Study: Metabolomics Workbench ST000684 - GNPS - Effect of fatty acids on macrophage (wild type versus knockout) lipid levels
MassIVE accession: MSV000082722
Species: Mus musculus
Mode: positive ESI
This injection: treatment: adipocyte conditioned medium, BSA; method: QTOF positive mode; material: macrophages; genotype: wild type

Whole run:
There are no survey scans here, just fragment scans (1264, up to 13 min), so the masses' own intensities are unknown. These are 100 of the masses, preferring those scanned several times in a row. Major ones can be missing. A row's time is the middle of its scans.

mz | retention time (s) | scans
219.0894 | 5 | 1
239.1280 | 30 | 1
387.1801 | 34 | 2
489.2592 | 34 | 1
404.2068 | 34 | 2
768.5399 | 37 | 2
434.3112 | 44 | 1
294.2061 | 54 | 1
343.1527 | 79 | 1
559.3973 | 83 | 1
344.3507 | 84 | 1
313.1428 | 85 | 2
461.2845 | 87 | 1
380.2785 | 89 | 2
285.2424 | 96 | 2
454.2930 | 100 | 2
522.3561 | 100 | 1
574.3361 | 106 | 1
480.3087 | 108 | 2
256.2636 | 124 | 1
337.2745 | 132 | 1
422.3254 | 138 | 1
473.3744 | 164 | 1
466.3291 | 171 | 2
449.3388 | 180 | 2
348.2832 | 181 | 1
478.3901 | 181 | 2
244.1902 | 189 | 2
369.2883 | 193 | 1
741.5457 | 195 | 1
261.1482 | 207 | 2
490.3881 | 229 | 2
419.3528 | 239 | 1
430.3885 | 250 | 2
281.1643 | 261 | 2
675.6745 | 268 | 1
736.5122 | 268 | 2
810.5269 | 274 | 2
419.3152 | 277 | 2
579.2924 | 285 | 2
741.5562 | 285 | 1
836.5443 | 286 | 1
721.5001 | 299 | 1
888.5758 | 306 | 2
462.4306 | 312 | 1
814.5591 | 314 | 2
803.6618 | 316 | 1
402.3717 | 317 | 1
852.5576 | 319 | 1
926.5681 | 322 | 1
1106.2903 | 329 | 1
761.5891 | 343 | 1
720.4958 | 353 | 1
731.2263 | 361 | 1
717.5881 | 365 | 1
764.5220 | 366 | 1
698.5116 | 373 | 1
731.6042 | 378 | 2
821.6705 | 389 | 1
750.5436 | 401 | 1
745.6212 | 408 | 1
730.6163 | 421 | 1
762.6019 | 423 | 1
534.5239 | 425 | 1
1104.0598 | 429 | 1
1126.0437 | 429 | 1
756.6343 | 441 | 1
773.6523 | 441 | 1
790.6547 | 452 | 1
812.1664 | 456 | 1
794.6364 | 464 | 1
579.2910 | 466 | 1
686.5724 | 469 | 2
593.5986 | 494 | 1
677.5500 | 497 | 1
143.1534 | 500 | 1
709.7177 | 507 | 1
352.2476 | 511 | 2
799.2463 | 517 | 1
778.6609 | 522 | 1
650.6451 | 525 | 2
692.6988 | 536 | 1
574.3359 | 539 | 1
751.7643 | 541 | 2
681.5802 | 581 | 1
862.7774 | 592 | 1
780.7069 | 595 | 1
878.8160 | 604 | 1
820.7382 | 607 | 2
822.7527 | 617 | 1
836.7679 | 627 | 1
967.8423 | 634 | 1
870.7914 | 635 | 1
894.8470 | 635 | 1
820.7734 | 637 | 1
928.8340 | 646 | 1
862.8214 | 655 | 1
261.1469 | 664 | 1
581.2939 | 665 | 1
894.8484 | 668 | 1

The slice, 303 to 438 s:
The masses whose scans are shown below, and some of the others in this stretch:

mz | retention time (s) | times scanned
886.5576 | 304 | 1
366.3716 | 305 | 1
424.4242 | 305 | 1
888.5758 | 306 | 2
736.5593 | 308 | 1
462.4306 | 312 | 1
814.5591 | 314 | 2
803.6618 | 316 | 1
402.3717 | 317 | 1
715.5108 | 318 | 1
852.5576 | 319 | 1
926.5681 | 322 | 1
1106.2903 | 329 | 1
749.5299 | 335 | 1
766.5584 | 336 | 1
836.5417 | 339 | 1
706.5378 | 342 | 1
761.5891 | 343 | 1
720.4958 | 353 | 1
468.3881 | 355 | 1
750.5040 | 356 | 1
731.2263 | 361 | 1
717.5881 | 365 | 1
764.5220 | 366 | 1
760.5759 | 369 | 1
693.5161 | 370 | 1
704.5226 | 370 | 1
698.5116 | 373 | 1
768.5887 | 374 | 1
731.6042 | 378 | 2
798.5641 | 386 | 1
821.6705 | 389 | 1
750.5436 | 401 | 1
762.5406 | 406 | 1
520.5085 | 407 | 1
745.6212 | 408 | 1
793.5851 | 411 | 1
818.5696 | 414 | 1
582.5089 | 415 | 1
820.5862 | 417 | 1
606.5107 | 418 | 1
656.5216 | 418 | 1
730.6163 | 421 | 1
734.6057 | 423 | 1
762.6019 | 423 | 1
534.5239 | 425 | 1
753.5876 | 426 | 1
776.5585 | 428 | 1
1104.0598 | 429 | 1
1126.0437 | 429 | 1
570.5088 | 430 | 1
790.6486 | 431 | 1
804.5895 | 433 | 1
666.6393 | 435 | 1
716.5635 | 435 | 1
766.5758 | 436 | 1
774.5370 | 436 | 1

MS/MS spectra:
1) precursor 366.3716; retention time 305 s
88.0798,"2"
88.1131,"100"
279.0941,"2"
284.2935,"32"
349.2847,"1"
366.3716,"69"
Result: Best ion formula, uncertain: C24H48NO+. A better scan would help confirm this.

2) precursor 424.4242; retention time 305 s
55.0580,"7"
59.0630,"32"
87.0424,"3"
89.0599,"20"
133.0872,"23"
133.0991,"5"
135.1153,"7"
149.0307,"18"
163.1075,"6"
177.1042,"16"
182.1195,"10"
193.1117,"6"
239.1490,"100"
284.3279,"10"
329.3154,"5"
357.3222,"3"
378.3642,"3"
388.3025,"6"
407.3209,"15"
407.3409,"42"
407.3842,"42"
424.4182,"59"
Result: Low-mass fragments fit 163.1075 C6H15N2O3+, 89.0599 C4H9O2+. Commonly read as 89.0599 (polyethylene glycol unit), though other structures fit.

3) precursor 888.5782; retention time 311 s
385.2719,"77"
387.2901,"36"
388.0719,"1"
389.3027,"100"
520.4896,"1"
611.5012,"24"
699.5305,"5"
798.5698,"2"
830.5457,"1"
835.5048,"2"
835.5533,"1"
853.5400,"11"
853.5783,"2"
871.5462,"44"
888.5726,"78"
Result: Best ion formula, uncertain: C50H83NO10P+.
Peak formulas, by exact mass:
  387.2901: C25H39O3+
  389.3027: C25H41O3+
  853.5400: C50H78O9P+ (H2O + NH3 lost)
  871.5462: C50H80O10P+ (NH3 lost)
  888.5726: C50H83NO10P+ precursor

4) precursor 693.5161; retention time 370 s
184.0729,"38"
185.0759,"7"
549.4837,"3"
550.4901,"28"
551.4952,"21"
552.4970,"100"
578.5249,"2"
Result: Precursor loses C2H8NO4P to 552.4970. Candidate ion formulas, none certain: C36H74N2O8P+, score 0.34.

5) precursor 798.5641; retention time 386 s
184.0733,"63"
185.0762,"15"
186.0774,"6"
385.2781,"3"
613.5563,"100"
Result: Likely the lipid LPS 38:4 (C44H80NO9P, [M+H]+). Confidence 0.82.
Peak formulas, by exact mass:
  184.0733: C5H15NO4P+
  613.5563: C41H73O3+ (C3H8NO6P lost)

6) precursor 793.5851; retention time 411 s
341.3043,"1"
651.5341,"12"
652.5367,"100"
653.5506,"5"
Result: Best ion formula, uncertain: C45H82N2O7P+. This ion alone may not settle the call.

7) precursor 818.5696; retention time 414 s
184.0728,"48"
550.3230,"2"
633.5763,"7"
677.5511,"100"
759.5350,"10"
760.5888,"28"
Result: Ion formula C47H81NO8P+; adduct and structure open. Confidence 0.96. Class: Glycerophospholipids.
Peak formulas, by exact mass:
  184.0728: C5H15NO4P+
  677.5511: C45H73O4+ (C2H8NO4P lost)
  759.5350: C45H76O7P+ (C2H5NO lost)

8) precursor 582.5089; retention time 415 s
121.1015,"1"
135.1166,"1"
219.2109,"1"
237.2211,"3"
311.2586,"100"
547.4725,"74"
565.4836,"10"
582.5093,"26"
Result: Fragments are those of a diacylglycerol. Mass fits DG 16:1_16:1, C35H64O5, as [M+NH4]+. Chain lengths come from the fragments; sn-positions and double-bond positions are open.
Peak formulas, by exact mass:
  311.2586: C19H35O3+
  547.4725: C35H63O4+ (H2O + NH3 lost)
  565.4836: C35H65O5+ (NH3 lost)
  582.5093: C35H68NO5+ precursor

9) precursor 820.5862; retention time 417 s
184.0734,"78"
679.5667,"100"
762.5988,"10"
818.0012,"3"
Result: Best ion formula, uncertain: C47H83NO8P+. Confidence 0.55.
Peak formulas, by exact mass:
  184.0734: C5H15NO4P+
  679.5667: C45H75O4+ (C2H8NO4P lost)

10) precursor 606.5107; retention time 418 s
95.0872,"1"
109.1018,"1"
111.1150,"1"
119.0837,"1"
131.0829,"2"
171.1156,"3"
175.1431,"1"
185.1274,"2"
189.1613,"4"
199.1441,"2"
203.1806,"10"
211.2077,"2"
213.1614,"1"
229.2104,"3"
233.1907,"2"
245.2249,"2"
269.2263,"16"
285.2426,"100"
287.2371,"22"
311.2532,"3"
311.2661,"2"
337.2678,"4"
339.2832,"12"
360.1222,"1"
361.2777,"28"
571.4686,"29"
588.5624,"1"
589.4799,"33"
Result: Best ion formula, uncertain: C37H68NO5+.
Peak formulas, by exact mass:
  269.2263: C20H29+
  285.2426: C17H33O3+
  287.2371: C20H31O+
  571.4686: C37H63O4+ (H2O + NH3 lost)
  589.4799: C37H65O5+ (NH3 lost)

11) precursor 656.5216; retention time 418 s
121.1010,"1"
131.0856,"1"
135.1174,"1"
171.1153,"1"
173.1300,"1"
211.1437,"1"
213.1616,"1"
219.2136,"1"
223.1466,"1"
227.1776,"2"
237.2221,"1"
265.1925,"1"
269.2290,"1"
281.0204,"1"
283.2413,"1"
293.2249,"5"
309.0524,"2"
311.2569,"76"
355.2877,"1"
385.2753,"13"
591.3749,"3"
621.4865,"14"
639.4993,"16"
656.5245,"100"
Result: diacylglycerol; DG 16:1_22:6; C41H66O5; [M+NH4]+. Double-bond positions are not determined.
Peak formulas, by exact mass:
  293.2249: C22H29+
  311.2569: C19H35O3+
  385.2753: C25H37O3+
  621.4865: C41H65O4+ (H2O + NH3 lost)
  639.4993: C41H67O5+ (NH3 lost)
  656.5245: C41H70NO5+ precursor

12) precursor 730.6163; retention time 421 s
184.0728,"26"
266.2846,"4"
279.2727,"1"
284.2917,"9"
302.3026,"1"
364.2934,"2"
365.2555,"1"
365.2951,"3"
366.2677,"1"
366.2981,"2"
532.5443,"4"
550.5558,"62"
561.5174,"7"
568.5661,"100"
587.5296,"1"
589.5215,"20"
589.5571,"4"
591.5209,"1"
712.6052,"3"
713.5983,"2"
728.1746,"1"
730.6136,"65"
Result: Likely the lipid HexCer 36:0;O2 (C42H83NO8, [M+H]+). Confidence 0.79.
Peak formulas, by exact mass:
  532.5443: C36H70NO+ (C6H14O7 lost)
  550.5558: C36H72NO2+ (C6H12O6 lost)
  568.5661: C36H74NO3+ (C6H10O5 lost)
  589.5571: C39H73O3+
  730.6136: C42H84NO8+ precursor

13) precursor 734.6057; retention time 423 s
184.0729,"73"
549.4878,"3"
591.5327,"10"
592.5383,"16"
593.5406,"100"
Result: Level 3: PC O-33:0 | C41H84NO7P | [M+H]+.
Peak formulas, by exact mass:
  184.0729: C5H15NO4P+
  591.5327: C38H71O4+
  592.5383: C34H75NO4P+ (C7H10O3 lost)

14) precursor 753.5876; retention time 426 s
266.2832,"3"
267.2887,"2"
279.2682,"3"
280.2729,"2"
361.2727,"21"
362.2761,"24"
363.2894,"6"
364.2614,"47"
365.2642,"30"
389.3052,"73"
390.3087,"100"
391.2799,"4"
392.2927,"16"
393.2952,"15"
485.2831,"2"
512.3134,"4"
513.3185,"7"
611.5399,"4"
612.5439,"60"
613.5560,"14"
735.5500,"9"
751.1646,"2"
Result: Candidate ion formulas, none certain: C41H83N2NaO6P+, score 0.11.

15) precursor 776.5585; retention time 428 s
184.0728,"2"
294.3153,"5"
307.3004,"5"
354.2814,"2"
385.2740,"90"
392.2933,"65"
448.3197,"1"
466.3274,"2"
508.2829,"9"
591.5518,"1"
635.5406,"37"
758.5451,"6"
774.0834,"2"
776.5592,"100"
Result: Tentatively the lipid PE O-40:7 (C45H78NO7P, [M+H]+). Confidence 0.51.
Peak formulas, by exact mass:
  294.3153: C20H40N+
  307.3004: C21H39O+
  385.2740: C25H37O3+
  508.2829: C27H43NO6P+
  635.5406: C43H71O3+ (C2H8NO4P lost)
  758.5451: C45H77NO6P+ (H2O lost)
  776.5592: C45H79NO7P+ precursor

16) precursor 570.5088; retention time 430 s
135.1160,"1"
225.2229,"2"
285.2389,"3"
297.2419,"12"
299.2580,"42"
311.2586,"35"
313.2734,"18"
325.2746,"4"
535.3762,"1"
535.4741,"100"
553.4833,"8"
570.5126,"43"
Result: Lipid: DG 31:1 (C34H64O5, [M+NH4]+). Only the total of carbons and double bonds is known.
Peak formulas, by exact mass:
  297.2419: C18H33O3+
  299.2580: C18H35O3+
  311.2586: C19H35O3+
  313.2734: C19H37O3+
  535.4741: C34H63O4+ (H2O + NH3 lost)
  553.4833: C34H65O5+ (NH3 lost)
  570.5126: C34H68NO5+ precursor

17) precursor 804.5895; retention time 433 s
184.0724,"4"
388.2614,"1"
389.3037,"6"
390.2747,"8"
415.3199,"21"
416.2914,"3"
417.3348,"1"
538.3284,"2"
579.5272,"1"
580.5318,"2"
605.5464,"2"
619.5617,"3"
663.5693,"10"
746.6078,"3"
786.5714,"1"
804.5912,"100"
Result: Ion formula C47H83NO7P+; adduct and structure open. Confidence 0.97. Class: Glycerophospholipids.
Peak formulas, by exact mass:
  184.0724: C5H15NO4P+
  389.3037: C25H41O3+
  390.2747: C20H41NO4P+
  415.3199: C27H43O3+
  416.2914: C22H43NO4P+
  417.3348: C27H45O3+
  538.3284: C29H49NO6P+
  580.5318: C36H70NO4+
  605.5464: C39H73O4+ (C8H10NO3P lost)
  619.5617: C40H75O4+ (C7H8NO3P lost)
  663.5693: C45H75O3+ (C2H8NO4P lost)
  804.5912: C47H83NO7P+ precursor

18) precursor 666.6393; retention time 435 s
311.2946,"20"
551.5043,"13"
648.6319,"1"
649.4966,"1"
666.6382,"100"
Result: Ion formula C42H84NO4+; adduct and structure open. Confidence 0.96.
Peak formulas, by exact mass:
  311.2946: C20H39O2+
  551.5043: C35H67O4+ (C7H17N lost)
  666.6382: C42H84NO4+ precursor

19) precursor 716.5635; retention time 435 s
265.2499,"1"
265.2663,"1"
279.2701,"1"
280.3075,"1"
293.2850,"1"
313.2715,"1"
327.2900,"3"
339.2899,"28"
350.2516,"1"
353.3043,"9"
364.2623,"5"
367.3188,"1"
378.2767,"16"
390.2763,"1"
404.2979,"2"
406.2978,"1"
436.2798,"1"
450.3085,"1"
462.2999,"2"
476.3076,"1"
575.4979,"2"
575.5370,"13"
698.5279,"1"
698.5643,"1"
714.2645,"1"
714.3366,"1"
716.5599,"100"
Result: Likely formula C40H78NO7P ([M+H]+, ion C40H79NO7P+). Confidence 0.98. Class: Glycerophospholipids.
Peak formulas, by exact mass:
  293.2850: C20H37O+
  313.2715: C19H37O3+
  327.2900: C20H39O3+
  339.2899: C21H39O3+
  353.3043: C22H41O3+
  367.3188: C23H43O3+
  462.2999: C23H45NO6P+
  575.5370: C38H71O3+ (C2H8NO4P lost)
  716.5599: C40H79NO7P+ precursor

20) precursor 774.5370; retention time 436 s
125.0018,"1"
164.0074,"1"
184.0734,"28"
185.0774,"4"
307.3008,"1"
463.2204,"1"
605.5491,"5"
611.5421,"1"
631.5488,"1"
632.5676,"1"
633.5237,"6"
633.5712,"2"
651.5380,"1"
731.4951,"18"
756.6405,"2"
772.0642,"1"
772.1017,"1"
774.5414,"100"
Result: Ion formula C43H78NNaO7P+; adduct and structure open. This ion alone may not settle the call. Confidence 0.92.
Peak formulas, by exact mass:
  164.0074: C2H8NNaO4P+
  731.4951: C41H73NaO7P+ (C2H5N lost)
  774.5414: C43H78NNaO7P+ precursor

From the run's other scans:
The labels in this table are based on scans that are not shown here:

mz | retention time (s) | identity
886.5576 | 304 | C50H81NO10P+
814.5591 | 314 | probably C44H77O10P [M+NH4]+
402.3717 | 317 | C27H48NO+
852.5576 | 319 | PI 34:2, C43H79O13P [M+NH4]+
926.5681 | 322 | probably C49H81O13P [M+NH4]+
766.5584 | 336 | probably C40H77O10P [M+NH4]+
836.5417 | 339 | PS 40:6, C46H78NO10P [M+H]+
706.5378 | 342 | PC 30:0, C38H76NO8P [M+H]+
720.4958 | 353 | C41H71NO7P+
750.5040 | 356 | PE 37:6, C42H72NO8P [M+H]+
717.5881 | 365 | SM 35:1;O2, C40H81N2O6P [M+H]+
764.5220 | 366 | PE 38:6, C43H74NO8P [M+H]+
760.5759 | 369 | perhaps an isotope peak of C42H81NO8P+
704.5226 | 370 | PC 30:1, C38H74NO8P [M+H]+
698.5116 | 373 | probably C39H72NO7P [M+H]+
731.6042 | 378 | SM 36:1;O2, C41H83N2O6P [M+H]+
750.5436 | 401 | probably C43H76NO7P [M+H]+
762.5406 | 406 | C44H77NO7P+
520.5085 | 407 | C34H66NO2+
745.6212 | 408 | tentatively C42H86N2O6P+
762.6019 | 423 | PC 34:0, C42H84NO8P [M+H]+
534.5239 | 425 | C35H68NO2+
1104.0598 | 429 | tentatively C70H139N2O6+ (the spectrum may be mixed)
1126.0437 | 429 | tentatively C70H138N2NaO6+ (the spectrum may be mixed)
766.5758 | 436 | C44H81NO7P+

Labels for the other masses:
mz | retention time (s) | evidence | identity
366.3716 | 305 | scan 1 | tentatively C24H48NO+
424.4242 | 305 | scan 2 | unknown
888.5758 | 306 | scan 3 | tentatively C50H83NO10P+
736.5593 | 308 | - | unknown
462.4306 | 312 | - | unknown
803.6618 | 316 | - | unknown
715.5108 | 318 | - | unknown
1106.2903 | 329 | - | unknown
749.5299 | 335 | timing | probably [M+H]+ of the molecule that gives 766.5584 (C40H77O10P)
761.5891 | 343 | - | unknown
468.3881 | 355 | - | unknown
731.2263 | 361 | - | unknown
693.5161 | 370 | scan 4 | unknown
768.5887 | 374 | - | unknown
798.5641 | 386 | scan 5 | likely LPS 38:4, C44H80NO9P [M+H]+
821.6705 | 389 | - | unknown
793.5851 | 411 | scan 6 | tentatively C45H82N2O7P+
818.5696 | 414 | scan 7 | C47H81NO8P+
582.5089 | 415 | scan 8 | DG 16:1_16:1, C35H64O5 [M+NH4]+
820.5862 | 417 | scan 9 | tentatively C47H83NO8P+
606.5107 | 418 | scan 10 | tentatively C37H68NO5+
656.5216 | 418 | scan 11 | DG 16:1_22:6, C41H66O5 [M+NH4]+
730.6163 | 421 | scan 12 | likely HexCer 36:0;O2, C42H83NO8 [M+H]+
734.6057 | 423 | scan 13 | PC O-33:0, C41H84NO7P [M+H]+
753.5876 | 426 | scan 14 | unknown
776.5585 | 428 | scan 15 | tentatively PE O-40:7, C45H78NO7P [M+H]+
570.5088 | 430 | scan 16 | DG 31:1, C34H64O5 [M+NH4]+
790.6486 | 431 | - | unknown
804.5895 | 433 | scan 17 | C47H83NO7P+
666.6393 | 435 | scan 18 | C42H84NO4+
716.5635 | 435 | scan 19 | probably C40H78NO7P [M+H]+
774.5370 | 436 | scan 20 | probably C43H78NNaO7P+

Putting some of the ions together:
- At 336 s, 2 masses probably come from one molecule, C40H77O10P: 766.5584 [M+NH4]+ and 749.5299 [M+H]+.